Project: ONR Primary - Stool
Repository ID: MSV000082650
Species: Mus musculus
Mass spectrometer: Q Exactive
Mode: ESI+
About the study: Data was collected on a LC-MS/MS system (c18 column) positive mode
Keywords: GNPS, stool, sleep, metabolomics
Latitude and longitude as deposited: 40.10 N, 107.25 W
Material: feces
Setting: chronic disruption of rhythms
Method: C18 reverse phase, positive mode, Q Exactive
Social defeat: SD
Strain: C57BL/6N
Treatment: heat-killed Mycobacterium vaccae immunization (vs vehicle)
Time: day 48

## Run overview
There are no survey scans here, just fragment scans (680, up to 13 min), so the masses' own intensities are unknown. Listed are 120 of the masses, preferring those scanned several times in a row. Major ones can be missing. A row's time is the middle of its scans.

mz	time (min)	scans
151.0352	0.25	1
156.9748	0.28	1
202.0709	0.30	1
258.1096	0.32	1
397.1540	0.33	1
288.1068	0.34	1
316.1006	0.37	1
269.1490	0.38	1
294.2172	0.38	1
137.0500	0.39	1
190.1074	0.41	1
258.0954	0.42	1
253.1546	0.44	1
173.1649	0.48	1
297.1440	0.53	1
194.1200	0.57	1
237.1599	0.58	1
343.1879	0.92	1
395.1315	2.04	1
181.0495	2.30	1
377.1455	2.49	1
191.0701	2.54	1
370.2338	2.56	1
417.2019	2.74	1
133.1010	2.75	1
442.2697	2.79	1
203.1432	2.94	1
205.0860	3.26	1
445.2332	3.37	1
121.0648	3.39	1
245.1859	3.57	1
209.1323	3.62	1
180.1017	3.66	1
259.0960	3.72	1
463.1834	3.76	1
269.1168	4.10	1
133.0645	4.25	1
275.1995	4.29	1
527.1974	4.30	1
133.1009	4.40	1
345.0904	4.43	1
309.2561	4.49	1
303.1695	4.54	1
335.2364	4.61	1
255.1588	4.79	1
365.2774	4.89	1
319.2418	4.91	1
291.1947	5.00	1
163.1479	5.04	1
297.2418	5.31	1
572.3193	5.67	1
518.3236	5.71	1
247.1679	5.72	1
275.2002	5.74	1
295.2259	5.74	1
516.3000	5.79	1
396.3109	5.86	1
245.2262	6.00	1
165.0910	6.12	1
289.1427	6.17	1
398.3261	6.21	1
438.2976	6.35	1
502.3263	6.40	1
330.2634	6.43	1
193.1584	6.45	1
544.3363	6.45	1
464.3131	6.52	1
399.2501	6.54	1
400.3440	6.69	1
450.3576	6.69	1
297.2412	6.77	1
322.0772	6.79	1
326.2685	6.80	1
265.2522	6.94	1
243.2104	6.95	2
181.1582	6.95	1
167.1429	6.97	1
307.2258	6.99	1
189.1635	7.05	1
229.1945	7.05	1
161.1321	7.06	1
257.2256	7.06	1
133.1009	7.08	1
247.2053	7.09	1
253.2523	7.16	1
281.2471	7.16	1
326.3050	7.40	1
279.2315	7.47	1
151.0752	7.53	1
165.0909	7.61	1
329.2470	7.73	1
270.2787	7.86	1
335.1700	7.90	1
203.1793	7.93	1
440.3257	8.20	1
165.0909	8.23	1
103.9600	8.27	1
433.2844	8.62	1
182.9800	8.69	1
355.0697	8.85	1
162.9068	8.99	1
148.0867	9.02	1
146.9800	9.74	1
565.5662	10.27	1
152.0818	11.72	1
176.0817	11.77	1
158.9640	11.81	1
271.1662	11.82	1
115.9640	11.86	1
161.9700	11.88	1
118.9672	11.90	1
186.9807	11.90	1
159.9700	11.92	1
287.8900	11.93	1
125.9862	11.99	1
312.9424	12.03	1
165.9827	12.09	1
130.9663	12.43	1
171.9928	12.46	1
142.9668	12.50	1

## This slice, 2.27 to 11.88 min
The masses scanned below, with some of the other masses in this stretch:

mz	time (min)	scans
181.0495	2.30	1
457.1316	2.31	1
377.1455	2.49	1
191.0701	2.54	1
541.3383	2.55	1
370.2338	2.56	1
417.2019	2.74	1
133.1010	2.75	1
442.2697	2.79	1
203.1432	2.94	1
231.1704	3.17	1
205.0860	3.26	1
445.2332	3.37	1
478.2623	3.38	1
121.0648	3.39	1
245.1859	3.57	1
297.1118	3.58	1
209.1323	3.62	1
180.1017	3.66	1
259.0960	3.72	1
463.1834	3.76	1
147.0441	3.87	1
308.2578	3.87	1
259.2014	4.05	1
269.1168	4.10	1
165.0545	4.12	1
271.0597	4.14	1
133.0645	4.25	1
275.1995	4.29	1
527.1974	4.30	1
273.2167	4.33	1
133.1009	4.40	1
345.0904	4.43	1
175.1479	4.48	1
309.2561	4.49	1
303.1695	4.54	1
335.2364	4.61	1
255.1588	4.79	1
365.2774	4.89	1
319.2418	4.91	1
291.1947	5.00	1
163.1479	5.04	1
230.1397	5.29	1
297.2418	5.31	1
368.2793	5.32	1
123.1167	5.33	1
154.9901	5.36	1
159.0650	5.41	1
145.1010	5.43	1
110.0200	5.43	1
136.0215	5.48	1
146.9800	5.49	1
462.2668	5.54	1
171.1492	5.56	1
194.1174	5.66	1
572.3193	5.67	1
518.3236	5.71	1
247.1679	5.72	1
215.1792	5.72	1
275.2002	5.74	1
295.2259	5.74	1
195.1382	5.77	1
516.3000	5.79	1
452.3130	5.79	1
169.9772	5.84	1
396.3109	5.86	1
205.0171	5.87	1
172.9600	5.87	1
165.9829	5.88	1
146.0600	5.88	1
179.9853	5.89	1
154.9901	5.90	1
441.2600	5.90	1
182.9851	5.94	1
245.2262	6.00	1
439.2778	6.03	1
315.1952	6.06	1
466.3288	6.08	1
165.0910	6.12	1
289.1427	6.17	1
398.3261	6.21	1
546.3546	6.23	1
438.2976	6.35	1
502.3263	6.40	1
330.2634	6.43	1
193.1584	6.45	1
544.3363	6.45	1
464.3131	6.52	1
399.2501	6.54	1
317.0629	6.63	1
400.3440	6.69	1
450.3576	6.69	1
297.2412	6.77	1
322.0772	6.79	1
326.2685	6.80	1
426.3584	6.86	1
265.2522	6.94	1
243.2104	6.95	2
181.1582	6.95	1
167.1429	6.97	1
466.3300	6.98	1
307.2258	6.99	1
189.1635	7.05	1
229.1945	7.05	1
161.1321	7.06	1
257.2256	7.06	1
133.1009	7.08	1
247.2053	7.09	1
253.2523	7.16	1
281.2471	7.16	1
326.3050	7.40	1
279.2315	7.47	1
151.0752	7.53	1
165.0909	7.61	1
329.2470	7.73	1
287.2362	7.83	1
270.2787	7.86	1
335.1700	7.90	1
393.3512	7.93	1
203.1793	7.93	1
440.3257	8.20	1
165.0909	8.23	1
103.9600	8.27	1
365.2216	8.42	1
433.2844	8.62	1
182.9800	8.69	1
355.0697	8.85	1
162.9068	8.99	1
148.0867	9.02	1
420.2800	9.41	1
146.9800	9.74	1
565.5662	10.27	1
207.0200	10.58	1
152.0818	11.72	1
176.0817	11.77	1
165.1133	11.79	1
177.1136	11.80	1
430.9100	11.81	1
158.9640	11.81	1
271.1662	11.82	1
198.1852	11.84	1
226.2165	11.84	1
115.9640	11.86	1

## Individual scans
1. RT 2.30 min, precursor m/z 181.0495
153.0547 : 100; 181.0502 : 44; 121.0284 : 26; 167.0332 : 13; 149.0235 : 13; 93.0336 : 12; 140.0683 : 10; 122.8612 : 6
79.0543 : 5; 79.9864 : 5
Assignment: The ion is C9H9O4+.
Peak assignments: 181.0502: C9H9O4+ precursor; 167.0332: C8H7O4+ loss of CH2; 153.0547: C8H9O3+ loss of CO; 149.0235: C8H5O3+ loss of CH4O; 121.0284: C7H5O2+ loss of C2H4O2; 93.0336: C6H5O+ loss of C3H4O3; 79.0543: C6H7+ loss of C3H2O4

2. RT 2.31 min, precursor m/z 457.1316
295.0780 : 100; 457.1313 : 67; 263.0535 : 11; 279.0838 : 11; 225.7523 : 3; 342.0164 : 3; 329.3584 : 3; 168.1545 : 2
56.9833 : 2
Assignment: Likely formula C18H26O12 ([M+Na]+, ion C18H26NaO12+). Class: Prenol lipids.
Possible structures for C18H26O12 [M+Na]+ (probability): COC(=O)CC1C(C(=O)OC)=COC(OC2OC(CO)C(O)C(O)C2O)C1=CCO, p=0.40; something else, p=0.60
Peak assignments: 457.1313: C18H26NaO12+ precursor; 295.0780: C12H16NaO7+ loss of C6H10O5; 279.0838: C12H16NaO6+ loss of C6H10O6; 263.0535: C11H12NaO6+ loss of C7H14O6

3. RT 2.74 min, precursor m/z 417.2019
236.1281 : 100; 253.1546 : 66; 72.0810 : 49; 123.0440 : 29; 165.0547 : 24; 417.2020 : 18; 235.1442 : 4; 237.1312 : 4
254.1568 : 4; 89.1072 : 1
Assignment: Likely formula C22H28N2O6 ([M+H]+, ion C22H29N2O6+).
Possible structures for C22H28N2O6 [M+H]+ (probability): O=C(CCc1ccc(O)c(O)c1)NCCCCNC(=O)CCc1ccc(O)c(O)c1 (in silico), p=0.20; O=C(CCc1ccc(O)cc1O)NCCCCNC(=O)CCc1ccc(O)cc1O, p=0.04; something else, p=0.76
Peak assignments: 417.2020: C22H29N2O6+ precursor; 253.1546: C13H21N2O3+ loss of C9H8O3; 236.1281: C13H18NO3+ loss of C9H11NO3; 235.1442: C13H19N2O2+ loss of C9H10O4; 165.0547: C9H9O3+; 123.0440: C7H7O2+; 72.0810: C4H10N+

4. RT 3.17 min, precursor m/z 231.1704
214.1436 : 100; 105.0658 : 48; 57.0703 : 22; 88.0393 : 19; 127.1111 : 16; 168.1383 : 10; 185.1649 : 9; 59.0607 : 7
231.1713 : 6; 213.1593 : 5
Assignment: Likely formula C11H22N2O3 ([M+H]+, ion C11H23N2O3+).
Possible structures for C11H22N2O3 [M+H]+ (probability): 2-amino-3-(octanoylamino)propanoic acid, CCCCCCCC(=O)NCC(N)C(=O)O, p=0.38; CCCCCCCC(=O)NC(CN)C(=O)O (in silico), p=0.09; something else, p=0.53
Peak assignments: 231.1713: C11H23N2O3+ precursor; 214.1436: C11H20NO3+ loss of NH3; 213.1593: C11H21N2O2+ loss of H2O; 185.1649: C10H21N2O+ loss of CH2O2; 168.1383: C10H18NO+ loss of CH5NO2; 127.1111: C8H15O+ loss of C3H8N2O2; 105.0658: C3H9N2O2+ loss of C8H14O; 88.0393: C3H6NO2+ loss of C8H17NO; 59.0607: C2H7N2+ loss of C9H16O3; 57.0703: C4H9+ loss of C7H14N2O3

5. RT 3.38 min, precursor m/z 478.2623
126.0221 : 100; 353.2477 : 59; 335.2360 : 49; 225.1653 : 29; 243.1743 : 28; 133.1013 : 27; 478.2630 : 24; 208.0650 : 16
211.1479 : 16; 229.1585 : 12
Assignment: The ion is C26H40NO5S+.
Peak assignments: 478.2630: C26H40NO5S+ precursor; 353.2477: C24H33O2+ loss of C2H7NO3S; 335.2360: C24H31O+; 243.1743: C17H23O+; 229.1585: C16H21O+; 211.1479: C16H19+; 133.1013: C10H13+; 126.0221: C2H8NO3S+

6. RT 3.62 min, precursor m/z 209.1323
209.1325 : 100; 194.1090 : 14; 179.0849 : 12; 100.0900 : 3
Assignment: The ion is C16H17+.
Peak assignments: 209.1325: C16H17+ precursor; 194.1090: C15H14+•; 179.0849: C14H11+ loss of C2H6

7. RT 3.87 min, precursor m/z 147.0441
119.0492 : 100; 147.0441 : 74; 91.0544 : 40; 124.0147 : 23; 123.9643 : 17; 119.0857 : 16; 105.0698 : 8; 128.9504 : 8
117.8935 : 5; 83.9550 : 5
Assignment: The ion is C9H7O2+.
Peak assignments: 147.0441: C9H7O2+ precursor; 119.0492: C8H7O+ loss of CO; 91.0544: C7H7+ loss of C2O2

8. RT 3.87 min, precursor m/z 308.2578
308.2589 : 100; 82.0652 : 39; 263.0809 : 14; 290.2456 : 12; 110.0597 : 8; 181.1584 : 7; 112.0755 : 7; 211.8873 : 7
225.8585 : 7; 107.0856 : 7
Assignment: The ion is C19H34NO2+.
Possible structures for C19H33NO2 [M+H]+ (probability): CCC=C(C)C(O)CC(C)C=C1CN2CCCC2C(C)(O)C1, p=0.16; 3-methyl-4-tridecyl-1H-pyrrole-2-carboxylic acid, CCCCCCCCCCCCCc1c[nH]c(C(=O)O)c1C, p=0.08; COC(C(C)C(C)C(O)C1=CCC(C)C=C1)C1CCCN1C, p=0.07; something else, p=0.69
Peak assignments: 308.2589: C19H34NO2+ precursor; 181.1584: C12H21O+ loss of C7H13NO; 112.0755: C6H10NO+ loss of C13H24O; 110.0597: C6H8NO+ loss of C13H26O; 107.0856: C8H11+; 82.0652: C5H8N+

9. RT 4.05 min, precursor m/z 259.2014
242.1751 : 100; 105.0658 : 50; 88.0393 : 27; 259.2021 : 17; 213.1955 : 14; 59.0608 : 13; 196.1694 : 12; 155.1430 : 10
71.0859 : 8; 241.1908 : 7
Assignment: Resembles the [M+H]+ spectrum of Asn-C10:0 (CCCCCCCCCC(=O)NC(CC(N)=O)C(=O)O, m/z 287.1965); the precursor differs by -CO. (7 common, 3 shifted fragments) So [M+H]+ of C13H26N2O3. The scaffold is a hypothesis.
Peak assignments: 259.2021: C13H27N2O3+ precursor; 242.1751: C13H24NO3+ loss of NH3; 155.1430: C10H19O+ loss of C3H8N2O2; 105.0658: C3H9N2O2+ loss of C10H18O; 88.0393: C3H6NO2+ loss of C10H21NO; 71.0859: C5H11+ loss of C8H16N2O3; 59.0608: C2H7N2+

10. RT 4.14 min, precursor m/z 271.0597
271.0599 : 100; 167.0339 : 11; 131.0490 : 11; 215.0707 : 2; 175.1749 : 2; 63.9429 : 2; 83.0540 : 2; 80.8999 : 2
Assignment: The ion is C15H11O5+.
Peak assignments: 271.0599: C15H11O5+ precursor; 215.0707: C13H11O3+ loss of C2O2; 167.0339: C8H7O4+ loss of C7H4O; 131.0490: C9H7O+ loss of C6H4O4

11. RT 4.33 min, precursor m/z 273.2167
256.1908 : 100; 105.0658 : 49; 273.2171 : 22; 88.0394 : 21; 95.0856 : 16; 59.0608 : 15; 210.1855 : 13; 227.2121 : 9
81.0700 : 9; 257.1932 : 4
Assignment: Likely formula C14H28N2O3 ([M+H]+, ion C14H29N2O3+).
Peak assignments: 273.2171: C14H29N2O3+ precursor; 256.1908: C14H26NO3+ loss of NH3; 227.2121: C13H27N2O+ loss of CH2O2; 210.1855: C13H24NO+ loss of CH5NO2; 105.0658: C3H9N2O2+ loss of C11H20O; 95.0856: C7H11+ loss of C7H18N2O3; 88.0394: C3H6NO2+ loss of C11H23NO; 81.0700: C6H9+ loss of C8H20N2O3; 59.0608: C2H7N2+

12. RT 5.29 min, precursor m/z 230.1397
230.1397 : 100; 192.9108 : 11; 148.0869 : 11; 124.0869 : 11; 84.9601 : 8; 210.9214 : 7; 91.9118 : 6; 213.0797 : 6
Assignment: Tentative composition C12H16N5+. This scan alone may not settle the call.

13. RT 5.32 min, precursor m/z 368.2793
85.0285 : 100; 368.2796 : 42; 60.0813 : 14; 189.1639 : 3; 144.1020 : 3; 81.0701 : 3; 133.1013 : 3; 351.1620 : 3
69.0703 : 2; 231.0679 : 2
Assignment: The ion is C21H38NO4+. Class: Fatty Acyls.
Peak assignments: 368.2796: C21H38NO4+ precursor; 85.0285: C4H5O2+; 60.0813: C3H10N+

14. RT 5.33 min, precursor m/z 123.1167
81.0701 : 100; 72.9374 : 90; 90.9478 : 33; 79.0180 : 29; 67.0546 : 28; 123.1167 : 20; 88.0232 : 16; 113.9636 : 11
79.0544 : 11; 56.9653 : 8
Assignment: The ion is C9H15+.

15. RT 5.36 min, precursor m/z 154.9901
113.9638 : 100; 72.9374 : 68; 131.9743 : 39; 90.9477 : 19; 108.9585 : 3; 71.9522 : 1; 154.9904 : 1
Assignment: Likely inorganic or metal-containing ion.

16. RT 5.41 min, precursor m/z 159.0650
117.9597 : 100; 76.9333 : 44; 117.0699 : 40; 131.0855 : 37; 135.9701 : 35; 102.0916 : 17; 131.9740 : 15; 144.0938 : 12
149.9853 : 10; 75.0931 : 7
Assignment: Likely inorganic or metal-containing ion. This scan alone may not settle the call.

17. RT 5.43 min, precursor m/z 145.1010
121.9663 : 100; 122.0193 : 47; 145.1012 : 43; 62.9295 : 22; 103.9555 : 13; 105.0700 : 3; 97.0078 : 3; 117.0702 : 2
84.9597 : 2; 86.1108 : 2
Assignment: The ion is C11H13+. This scan alone may not settle the call. Much of the strong signal is not assigned to this ion.

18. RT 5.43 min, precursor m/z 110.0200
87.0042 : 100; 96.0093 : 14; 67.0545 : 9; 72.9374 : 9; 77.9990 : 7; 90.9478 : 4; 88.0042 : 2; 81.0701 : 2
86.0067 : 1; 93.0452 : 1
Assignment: Likely inorganic or metal-containing ion. This scan alone may not settle the call.

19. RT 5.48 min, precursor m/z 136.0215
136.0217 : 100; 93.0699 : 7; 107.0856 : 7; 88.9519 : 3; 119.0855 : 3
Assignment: Tentative composition C7H6NS+.

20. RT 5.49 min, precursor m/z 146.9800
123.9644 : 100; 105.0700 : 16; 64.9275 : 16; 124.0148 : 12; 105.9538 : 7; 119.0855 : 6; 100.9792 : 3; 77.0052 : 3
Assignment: Likely inorganic or metal-containing ion. This scan alone may not settle the call.

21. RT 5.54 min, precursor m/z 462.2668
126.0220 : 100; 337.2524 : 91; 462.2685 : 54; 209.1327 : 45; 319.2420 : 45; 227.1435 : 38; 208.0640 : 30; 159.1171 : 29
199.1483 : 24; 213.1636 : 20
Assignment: Tentative composition C26H40NO4S+.
Peak assignments: 462.2685: C26H40NO4S+ precursor; 337.2524: C24H33O+ loss of C2H7NO3S; 319.2420: C24H31+; 227.1435: C16H19O+; 213.1636: C16H21+; 209.1327: C16H17+; 208.0640: C7H14NO4S+; 199.1483: C15H19+; 159.1171: C12H15+; 126.0220: C2H8NO3S+

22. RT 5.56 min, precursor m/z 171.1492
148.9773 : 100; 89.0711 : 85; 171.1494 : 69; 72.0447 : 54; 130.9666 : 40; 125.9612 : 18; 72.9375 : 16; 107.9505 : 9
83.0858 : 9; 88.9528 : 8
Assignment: Tentative composition C9H19N2O+.

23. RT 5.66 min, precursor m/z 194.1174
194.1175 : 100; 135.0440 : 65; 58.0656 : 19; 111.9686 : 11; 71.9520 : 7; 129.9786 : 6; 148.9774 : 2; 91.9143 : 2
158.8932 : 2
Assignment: Tentatively (4-carboxyphenyl)methyl-trimethylazanium, C[N+](C)(C)Cc1ccc(C(=O)O)cc1 (C11H16NO2, [M]+).
Possible structures for C11H16NO2 [M]+ (probability): (4-carboxyphenyl)methyl-trimethylazanium, C[N+](C)(C)Cc1ccc(C(=O)O)cc1, p=0.57; (3-carboxyphenyl)methyl-trimethylazanium, C[N+](C)(C)Cc1cccc(C(=O)O)c1, p=0.06; something else, p=0.37
Peak assignments: 194.1175: C11H16NO2+ precursor; 135.0440: C8H7O2+ loss of C3H9N; 58.0656: C3H8N+ loss of C8H8O2

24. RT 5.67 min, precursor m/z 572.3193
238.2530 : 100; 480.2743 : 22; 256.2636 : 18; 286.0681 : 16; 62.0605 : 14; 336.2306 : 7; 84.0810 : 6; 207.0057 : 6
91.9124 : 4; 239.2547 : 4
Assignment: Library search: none. Candidate ion formulas, none certain: C25H51NO11P+, score 0.54; C30H47NNaO8+, score 0.28. Under C25H51NO11P+: assigned product ions: 480.2743 C22H43NO8P+, 336.2306 C16H35NO4P+, 286.0681 C8H17NO8P+, 256.2636 C16H34NO+, 238.2530 C16H32N+, 207.0057 C6H8O6P+, 84.0810 C5H10N+, 62.0605 C2H8NO+.

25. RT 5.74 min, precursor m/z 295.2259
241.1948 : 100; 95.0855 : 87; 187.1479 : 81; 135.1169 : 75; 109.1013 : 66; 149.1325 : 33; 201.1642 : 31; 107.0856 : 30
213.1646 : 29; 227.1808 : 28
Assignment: Tentative composition C18H31O3+.
Possible structures for C18H30O3 [M+H]+ (probability): juvenile hormone I, CCC(=CCCC(C)=CC(=O)OC)CCC1OC1(C)CC, p=0.08; CC12CCC3C(CCC4C(C)(C)C(O)CCC34C)(CO1)O2, p=0.05; something else, p=0.87
Peak assignments: 241.1948: C18H25+ loss of 3 H2O; 213.1646: C16H21+; 201.1642: C15H21+; 149.1325: C11H17+ loss of C7H14O3; 135.1169: C10H15+ loss of C8H16O3; 109.1013: C8H13+ loss of C10H18O3; 107.0856: C8H11+ loss of C10H20O3; 95.0855: C7H11+

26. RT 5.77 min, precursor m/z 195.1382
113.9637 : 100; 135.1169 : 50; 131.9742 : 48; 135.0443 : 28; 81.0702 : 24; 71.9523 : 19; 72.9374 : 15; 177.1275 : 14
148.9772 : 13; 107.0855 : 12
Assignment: The ion is C12H19O2+. This scan alone may not settle the call. Much of the strong signal is not assigned to this ion.

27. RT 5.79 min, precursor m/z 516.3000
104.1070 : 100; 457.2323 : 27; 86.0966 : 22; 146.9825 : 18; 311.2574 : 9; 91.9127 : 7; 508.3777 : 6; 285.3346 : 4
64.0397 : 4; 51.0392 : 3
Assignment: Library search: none. Formula: undetermined. Small ions: 104.1070 C5H14NO+, 86.0966 C5H12N+. Possible markers: 104.1070 (choline), 86.0966 (leucine or isoleucine immonium).

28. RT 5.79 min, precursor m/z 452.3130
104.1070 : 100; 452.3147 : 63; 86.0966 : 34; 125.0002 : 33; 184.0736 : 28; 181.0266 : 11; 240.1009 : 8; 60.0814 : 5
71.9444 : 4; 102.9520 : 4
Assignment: Likely formula C22H46NO6P ([M+H]+, ion C22H47NO6P+).
Peak assignments: 452.3147: C22H47NO6P+ precursor; 184.0736: C5H15NO4P+; 181.0266: C5H10O5P+; 125.0002: C2H6O4P+; 104.1070: C5H14NO+; 86.0966: C5H12N+; 60.0814: C3H10N+

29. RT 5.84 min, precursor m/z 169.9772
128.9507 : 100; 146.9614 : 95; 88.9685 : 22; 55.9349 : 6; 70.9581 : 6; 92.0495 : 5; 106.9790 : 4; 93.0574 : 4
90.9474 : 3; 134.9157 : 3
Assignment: Likely inorganic or metal-containing ion.

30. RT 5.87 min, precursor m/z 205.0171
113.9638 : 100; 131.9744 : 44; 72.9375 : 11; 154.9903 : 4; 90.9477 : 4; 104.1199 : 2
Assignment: Likely inorganic or metal-containing ion.

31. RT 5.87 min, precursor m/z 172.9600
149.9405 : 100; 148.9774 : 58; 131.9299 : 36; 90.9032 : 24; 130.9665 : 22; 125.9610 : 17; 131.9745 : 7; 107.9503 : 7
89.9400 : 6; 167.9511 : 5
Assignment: Likely inorganic or metal-containing ion.

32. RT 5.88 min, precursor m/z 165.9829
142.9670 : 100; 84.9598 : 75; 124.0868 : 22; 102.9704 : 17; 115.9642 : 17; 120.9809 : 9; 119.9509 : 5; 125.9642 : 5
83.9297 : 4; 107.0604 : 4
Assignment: Likely inorganic or metal-containing ion.

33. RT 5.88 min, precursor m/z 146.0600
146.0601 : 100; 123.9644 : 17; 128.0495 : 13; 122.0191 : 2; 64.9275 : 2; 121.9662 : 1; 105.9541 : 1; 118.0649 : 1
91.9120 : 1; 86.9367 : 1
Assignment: Tentative composition C9H8NO+.

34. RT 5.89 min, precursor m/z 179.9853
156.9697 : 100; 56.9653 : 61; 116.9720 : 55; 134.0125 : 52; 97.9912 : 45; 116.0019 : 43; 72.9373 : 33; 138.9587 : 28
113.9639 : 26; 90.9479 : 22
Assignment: Likely inorganic or metal-containing ion.

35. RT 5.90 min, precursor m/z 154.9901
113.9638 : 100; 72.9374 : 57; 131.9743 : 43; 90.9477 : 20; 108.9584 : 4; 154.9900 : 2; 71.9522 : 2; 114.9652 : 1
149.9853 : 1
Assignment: Likely inorganic or metal-containing ion.

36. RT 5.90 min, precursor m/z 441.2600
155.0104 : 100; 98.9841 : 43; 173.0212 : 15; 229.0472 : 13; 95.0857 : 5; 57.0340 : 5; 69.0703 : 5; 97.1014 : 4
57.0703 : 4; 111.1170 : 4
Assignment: Tentatively the lipid LPG O-14:1 (C20H41O8P, [M+H]+).
Peak assignments: 229.0472: C6H14O7P+; 173.0212: C3H10O6P+; 155.0104: C3H8O5P+; 98.9841: H4O4P+; 97.1014: C7H13+; 95.0857: C7H11+; 69.0703: C5H9+; 57.0703: C4H9+; 57.0340: C3H5O+

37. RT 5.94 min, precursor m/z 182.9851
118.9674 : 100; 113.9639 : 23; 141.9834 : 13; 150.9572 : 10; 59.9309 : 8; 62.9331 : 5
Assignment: Likely inorganic or metal-containing ion.

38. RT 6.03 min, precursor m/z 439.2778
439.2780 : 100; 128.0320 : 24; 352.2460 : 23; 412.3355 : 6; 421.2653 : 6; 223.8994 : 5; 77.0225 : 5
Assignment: Likely formula C21H40N2O6 ([M+Na]+, ion C21H40N2NaO6+).
Possible structures for C21H40N2O6 [M+Na]+ (probability): CCCCCCCCCCCCCC(O)CC(=O)NCC(=O)NC(CO)C(=O)O (in silico), p=0.07; CC(C)CCCCCCCCCCC(O)CC(=O)NCC(=O)NC(CO)C(=O)O (in silico), p=0.05; something else, p=0.88
Peak assignments: 439.2780: C21H40N2NaO6+ precursor; 352.2460: C18H35NNaO4+ loss of C3H5NO2; 128.0320: C3H7NNaO3+; 77.0225: C2H5O3+

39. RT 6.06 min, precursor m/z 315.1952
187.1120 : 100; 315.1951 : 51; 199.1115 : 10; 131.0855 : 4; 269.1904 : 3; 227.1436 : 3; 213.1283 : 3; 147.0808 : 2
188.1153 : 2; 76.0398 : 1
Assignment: Neutral formula C20H26O3 ([M+H]+); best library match 1,4a-dimethyl-9-oxo-7-propan-2-yl-3,4,10,10a-tetrahydro-2H-phenanthrene-1-carboxylic acid, SMILES CC(C)c1ccc2c(c1)C(=O)CC1C(C)(C(=O)O)CCCC21C.
Peak assignments: 315.1951: C20H27O3+ precursor; 269.1904: C19H25O+ loss of CH2O2; 227.1436: C16H19O+ loss of C4H8O2; 213.1283: C15H17O+ loss of C5H10O2; 199.1115: C14H15O+ loss of C6H12O2; 187.1120: C13H15O+ loss of C7H12O2; 147.0808: C10H11O+ loss of C10H16O2; 131.0855: C10H11+ loss of C10H16O3

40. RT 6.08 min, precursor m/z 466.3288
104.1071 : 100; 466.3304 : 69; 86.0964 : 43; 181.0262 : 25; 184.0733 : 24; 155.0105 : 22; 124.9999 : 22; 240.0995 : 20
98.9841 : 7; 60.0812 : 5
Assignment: [M+H]+ of LPC O-15:1, C23H48NO6P.
Peak assignments: 466.3304: C23H49NO6P+ precursor; 240.0995: C8H19NO5P+; 184.0733: C5H15NO4P+; 181.0262: C5H10O5P+; 155.0105: C3H8O5P+; 124.9999: C2H6O4P+; 104.1071: C5H14NO+; 98.9841: H4O4P+; 86.0964: C5H12N+; 60.0812: C3H10N+

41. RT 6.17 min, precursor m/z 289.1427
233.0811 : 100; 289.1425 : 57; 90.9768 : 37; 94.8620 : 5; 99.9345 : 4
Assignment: The ion is C17H21O4+.
Possible structures for C17H20O4 [M+H]+ (probability): CCCc1cc(=O)oc2cc(O)c3c(c12)OC(C)(C)CC3, p=0.08; CCc1cc(=O)oc2c3c(cc(OC)c12)OC(C)(C)CC3, p=0.06; 2,6-dimethoxy-5-methyl-3-(3-methylbut-2-enyl)chromen-4-one, COc1ccc2oc(OC)c(CC=C(C)C)c(=O)c2c1C, p=0.05; something else, p=0.81
Peak assignments: 289.1425: C17H21O4+ precursor; 233.0811: C13H13O4+ loss of C4H8

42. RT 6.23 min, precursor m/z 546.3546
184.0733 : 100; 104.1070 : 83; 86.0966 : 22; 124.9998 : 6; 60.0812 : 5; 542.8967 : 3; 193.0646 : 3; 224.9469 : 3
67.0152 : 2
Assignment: Level 3: LPC 20:3 | C28H52NO7P | [M+H]+. The chain is known only by its carbons and double bonds.
Peak assignments: 184.0733: C5H15NO4P+; 124.9998: C2H6O4P+; 104.1070: C5H14NO+; 86.0966: C5H12N+; 60.0812: C3H10N+

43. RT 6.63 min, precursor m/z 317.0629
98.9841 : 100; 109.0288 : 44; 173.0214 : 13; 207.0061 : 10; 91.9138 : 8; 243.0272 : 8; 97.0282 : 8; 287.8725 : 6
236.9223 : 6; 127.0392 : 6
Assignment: The ion is C9H18O10P+.
Peak assignments: 243.0272: C6H12O8P+ loss of C3H6O2; 207.0061: C6H8O6P+; 173.0214: C3H10O6P+ loss of C6H8O4; 127.0392: C6H7O3+; 109.0288: C6H5O2+; 98.9841: H4O4P+; 97.0282: C5H5O2+

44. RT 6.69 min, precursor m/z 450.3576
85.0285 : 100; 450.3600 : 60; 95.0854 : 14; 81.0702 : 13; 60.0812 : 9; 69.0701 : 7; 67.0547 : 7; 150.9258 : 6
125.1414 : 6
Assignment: The ion is C27H48NO4+.
Peak assignments: 450.3600: C27H48NO4+ precursor; 95.0854: C7H11+; 85.0285: C4H5O2+; 81.0702: C6H9+; 69.0701: C5H9+; 67.0547: C5H7+; 60.0812: C3H10N+

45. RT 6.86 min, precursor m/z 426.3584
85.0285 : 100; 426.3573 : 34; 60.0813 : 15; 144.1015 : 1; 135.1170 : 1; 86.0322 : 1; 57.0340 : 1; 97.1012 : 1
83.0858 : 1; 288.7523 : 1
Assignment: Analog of CAR 16:0; mass difference +26.0157, +C2H2. 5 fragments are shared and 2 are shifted. Formula C25H47NO4, [M+H]+. Suggests C2H2 more (two carbons and a double bond).
Peak assignments: 426.3573: C25H48NO4+ precursor; 144.1015: C7H14NO2+; 97.1012: C7H13+; 85.0285: C4H5O2+; 83.0858: C6H11+; 60.0813: C3H10N+; 57.0340: C3H5O+

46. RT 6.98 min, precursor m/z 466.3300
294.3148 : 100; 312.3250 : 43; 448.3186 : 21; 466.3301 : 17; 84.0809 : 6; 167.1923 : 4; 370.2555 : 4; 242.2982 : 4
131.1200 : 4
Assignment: Likely formula C23H48NO6P ([M+H]+, ion C23H49NO6P+). Class: Glycerophospholipids.
Peak assignments: 466.3301: C23H49NO6P+ precursor; 448.3186: C23H47NO5P+ loss of H2O; 312.3250: C20H42NO+ loss of C3H7O5P; 294.3148: C20H40N+ loss of C3H9O6P; 84.0809: C5H10N+

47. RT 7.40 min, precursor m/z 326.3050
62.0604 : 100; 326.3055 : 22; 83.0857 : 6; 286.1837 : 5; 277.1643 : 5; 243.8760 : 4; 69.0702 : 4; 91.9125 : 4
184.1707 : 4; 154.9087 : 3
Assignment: [M+H]+ of NAE 18:1, C20H39NO2 (rule-based lipid annotation).
Peak assignments: 326.3055: C20H40NO2+ precursor; 83.0857: C6H11+; 62.0604: C2H8NO+

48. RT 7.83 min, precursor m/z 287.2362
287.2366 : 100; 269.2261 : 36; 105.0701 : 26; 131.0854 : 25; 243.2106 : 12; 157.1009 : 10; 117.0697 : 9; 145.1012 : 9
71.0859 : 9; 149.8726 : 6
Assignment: The ion is C20H31O+.
Peak assignments: 287.2366: C20H31O+ precursor; 269.2261: C20H29+ loss of H2O; 243.2106: C18H27+ loss of C2H4O; 157.1009: C12H13+ loss of C8H18O; 145.1012: C11H13+ loss of C9H18O; 131.0854: C10H11+ loss of C10H20O; 117.0697: C9H9+ loss of C11H22O; 105.0701: C8H9+ loss of C12H22O; 71.0859: C5H11+

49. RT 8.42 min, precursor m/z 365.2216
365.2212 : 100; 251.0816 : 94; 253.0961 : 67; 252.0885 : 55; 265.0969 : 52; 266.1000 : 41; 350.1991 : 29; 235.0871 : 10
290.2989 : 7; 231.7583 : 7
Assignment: Likely formula C23H28N2O2 ([M+H]+, ion C23H29N2O2+).
Possible structures for C23H28N2O2 [M+H]+ (probability): 1-(methylamino)-4-(octylamino)anthracene-9,10-dione, CCCCCCCCNc1ccc(NC)c2c1C(=O)c1ccccc1C2=O, p=0.47; 1-(2-ethylhexylamino)-4-(methylamino)anthracene-9,10-dione, CCCCC(CC)CNc1ccc(NC)c2c1C(=O)c1ccccc1C2=O, p=0.18; something else, p=0.35
Peak assignments: 365.2212: C23H29N2O2+ precursor; 350.1991: C22H26N2O2+•; 265.0969: C16H13N2O2+ loss of C7H16; 253.0961: C15H13N2O2+ loss of C8H16; 252.0885: C15H12N2O2+•; 251.0816: C15H11N2O2+ loss of C8H18; 235.0871: C15H11N2O+ loss of C8H18O

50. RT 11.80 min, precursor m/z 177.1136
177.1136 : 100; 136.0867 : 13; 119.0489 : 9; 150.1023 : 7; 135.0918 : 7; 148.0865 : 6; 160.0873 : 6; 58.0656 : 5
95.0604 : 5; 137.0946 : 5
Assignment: The ion is C9H13N4+.
Peak assignments: 177.1136: C9H13N4+ precursor; 160.0873: C9H10N3+ loss of NH3; 150.1023: C8H12N3+ loss of HCN; 148.0865: C8H10N3+ loss of CH3N; 137.0946: C7H11N3+•; 136.0867: C7H10N3+ loss of C2H3N; 135.0918: C8H11N2+ loss of CH2N2; 95.0604: C5H7N2+ loss of C4H6N2; 58.0656: C3H8N+ loss of C6H5N3

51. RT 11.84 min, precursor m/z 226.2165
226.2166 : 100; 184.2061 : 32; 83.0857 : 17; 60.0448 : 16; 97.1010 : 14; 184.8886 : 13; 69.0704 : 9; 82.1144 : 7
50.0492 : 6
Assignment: The ion is C14H28NO+.
Peak assignments: 226.2166: C14H28NO+ precursor; 184.2061: C12H26N+ loss of C2H2O; 97.1010: C7H13+ loss of C7H15NO; 83.0857: C6H11+ loss of C8H17NO; 69.0704: C5H9+ loss of C9H19NO; 60.0448: C2H6NO+ loss of C12H22

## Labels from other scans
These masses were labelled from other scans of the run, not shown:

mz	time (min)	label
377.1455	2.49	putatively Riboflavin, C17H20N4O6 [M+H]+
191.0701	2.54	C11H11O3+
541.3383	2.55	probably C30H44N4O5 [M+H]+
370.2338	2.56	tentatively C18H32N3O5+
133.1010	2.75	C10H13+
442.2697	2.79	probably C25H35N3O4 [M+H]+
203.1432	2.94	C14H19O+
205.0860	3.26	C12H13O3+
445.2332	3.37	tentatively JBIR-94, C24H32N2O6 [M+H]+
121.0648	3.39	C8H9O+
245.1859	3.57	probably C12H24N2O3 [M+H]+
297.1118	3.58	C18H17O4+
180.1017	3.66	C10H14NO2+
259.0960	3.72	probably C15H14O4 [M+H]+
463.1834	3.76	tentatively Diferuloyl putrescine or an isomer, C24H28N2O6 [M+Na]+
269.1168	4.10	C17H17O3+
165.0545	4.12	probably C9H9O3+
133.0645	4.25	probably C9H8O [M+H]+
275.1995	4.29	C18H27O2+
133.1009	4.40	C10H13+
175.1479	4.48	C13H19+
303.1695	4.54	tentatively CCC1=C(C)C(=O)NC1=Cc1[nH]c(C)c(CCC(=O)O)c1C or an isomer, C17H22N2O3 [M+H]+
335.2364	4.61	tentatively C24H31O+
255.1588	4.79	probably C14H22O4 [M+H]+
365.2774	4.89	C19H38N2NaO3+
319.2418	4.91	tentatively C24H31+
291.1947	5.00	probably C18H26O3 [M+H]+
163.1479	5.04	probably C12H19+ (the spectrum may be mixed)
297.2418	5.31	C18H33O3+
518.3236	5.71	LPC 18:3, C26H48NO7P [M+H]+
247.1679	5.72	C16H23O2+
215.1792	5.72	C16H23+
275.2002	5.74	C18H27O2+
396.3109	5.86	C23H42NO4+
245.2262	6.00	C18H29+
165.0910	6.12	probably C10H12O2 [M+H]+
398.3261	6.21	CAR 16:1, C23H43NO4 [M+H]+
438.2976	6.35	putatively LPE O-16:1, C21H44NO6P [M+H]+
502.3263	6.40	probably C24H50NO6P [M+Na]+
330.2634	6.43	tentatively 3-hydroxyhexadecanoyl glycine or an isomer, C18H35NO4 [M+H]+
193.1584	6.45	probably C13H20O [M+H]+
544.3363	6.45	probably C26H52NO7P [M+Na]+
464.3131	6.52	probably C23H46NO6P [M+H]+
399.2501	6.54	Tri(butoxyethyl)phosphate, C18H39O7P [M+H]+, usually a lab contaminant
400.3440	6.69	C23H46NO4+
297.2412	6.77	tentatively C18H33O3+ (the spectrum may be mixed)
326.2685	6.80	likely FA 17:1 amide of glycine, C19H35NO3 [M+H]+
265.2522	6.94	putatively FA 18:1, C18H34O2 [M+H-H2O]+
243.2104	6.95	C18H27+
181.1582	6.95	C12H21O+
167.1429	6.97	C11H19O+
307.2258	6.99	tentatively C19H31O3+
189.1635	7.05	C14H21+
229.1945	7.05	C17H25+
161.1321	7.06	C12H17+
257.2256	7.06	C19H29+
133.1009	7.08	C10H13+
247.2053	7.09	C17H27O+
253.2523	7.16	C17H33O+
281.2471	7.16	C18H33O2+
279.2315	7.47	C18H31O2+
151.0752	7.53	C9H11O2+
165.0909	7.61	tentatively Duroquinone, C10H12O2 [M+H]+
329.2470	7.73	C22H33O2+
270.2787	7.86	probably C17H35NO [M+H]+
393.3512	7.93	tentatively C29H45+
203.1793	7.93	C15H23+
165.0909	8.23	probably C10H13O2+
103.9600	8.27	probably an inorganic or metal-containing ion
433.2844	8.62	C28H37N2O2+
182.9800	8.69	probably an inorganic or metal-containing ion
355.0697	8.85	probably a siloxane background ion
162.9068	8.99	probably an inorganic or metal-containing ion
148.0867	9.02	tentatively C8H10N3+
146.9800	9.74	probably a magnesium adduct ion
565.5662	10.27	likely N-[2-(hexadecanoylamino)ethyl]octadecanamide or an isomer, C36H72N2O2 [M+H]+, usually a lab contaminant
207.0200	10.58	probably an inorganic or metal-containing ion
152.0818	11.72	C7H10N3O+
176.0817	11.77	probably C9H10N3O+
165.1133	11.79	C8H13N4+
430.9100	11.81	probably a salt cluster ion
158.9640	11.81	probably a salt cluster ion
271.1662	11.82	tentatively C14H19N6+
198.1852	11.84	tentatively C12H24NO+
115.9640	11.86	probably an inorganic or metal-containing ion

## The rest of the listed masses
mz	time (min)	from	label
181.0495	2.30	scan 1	C9H9O4+
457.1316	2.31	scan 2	probably C18H26O12 [M+Na]+
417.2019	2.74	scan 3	probably C22H28N2O6 [M+H]+
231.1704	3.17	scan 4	probably C11H22N2O3 [M+H]+
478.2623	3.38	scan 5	C26H40NO5S+
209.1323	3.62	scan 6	C16H17+
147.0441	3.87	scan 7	C9H7O2+
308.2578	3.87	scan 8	C19H34NO2+
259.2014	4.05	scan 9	probably C13H26N2O3 [M+H]+
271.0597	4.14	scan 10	C15H11O5+
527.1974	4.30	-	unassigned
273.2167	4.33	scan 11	probably C14H28N2O3 [M+H]+
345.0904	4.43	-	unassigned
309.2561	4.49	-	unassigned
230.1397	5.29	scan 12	tentatively C12H16N5+
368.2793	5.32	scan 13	C21H38NO4+
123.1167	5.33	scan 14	probably C9H15+
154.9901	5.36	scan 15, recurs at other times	probably an inorganic or metal-containing ion (perhaps background, or a peak's tail)
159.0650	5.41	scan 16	probably an inorganic or metal-containing ion
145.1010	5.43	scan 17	probably C11H13+ (the spectrum may be mixed)
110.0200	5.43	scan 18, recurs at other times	probably an inorganic or metal-containing ion (perhaps background, or a peak's tail)
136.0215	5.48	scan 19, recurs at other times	tentatively C7H6NS+ (perhaps background, or a peak's tail)
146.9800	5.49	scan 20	probably an inorganic or metal-containing ion
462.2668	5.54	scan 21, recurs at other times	tentatively C26H40NO4S+ (perhaps background, or a peak's tail)
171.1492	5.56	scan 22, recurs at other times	tentatively C9H19N2O+ (perhaps background, or a peak's tail)
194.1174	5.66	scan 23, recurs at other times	tentatively (4-carboxyphenyl)methyl-trimethylazanium, C11H16NO2 [M]+, usually a lab contaminant (perhaps background, or a peak's tail)
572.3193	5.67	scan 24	unassigned
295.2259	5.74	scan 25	tentatively C18H31O3+
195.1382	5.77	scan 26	probably C12H19O2+ (the spectrum may be mixed)
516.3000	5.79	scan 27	unassigned
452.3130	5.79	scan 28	probably C22H46NO6P [M+H]+
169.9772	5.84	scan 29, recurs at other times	probably an inorganic or metal-containing ion (perhaps background, or a peak's tail)
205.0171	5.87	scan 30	probably an inorganic or metal-containing ion
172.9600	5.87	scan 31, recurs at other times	probably an inorganic or metal-containing ion (perhaps background, or a peak's tail)
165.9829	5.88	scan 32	probably an inorganic or metal-containing ion
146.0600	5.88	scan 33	tentatively C9H8NO+
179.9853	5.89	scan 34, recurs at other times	probably an inorganic or metal-containing ion (perhaps background, or a peak's tail)
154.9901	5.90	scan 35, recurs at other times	probably an inorganic or metal-containing ion (perhaps background, or a peak's tail)
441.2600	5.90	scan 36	tentatively LPG O-14:1, C20H41O8P [M+H]+
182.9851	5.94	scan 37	probably an inorganic or metal-containing ion
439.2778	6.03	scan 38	probably C21H40N2O6 [M+Na]+
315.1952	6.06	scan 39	putatively 1,4a-dimethyl-9-oxo-7-propan-2-yl-3,4,10,10a-tetrahydro-2H-phenanthrene-1-carboxylic acid, C20H26O3 [M+H]+
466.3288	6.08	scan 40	LPC O-15:1, C23H48NO6P [M+H]+
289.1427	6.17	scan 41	C17H21O4+
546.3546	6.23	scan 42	LPC 20:3, C28H52NO7P [M+H]+
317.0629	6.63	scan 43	C9H18O10P+
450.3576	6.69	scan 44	C27H48NO4+
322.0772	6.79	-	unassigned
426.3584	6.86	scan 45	probably C25H47NO4 [M+H]+
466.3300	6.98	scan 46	probably C23H48NO6P [M+H]+
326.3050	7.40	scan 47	NAE 18:1, C20H39NO2 [M+H]+
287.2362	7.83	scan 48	C20H31O+
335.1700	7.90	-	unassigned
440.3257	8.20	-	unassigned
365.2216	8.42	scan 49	probably C23H28N2O2 [M+H]+
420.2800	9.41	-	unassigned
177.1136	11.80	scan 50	C9H13N4+
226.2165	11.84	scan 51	C14H28NO+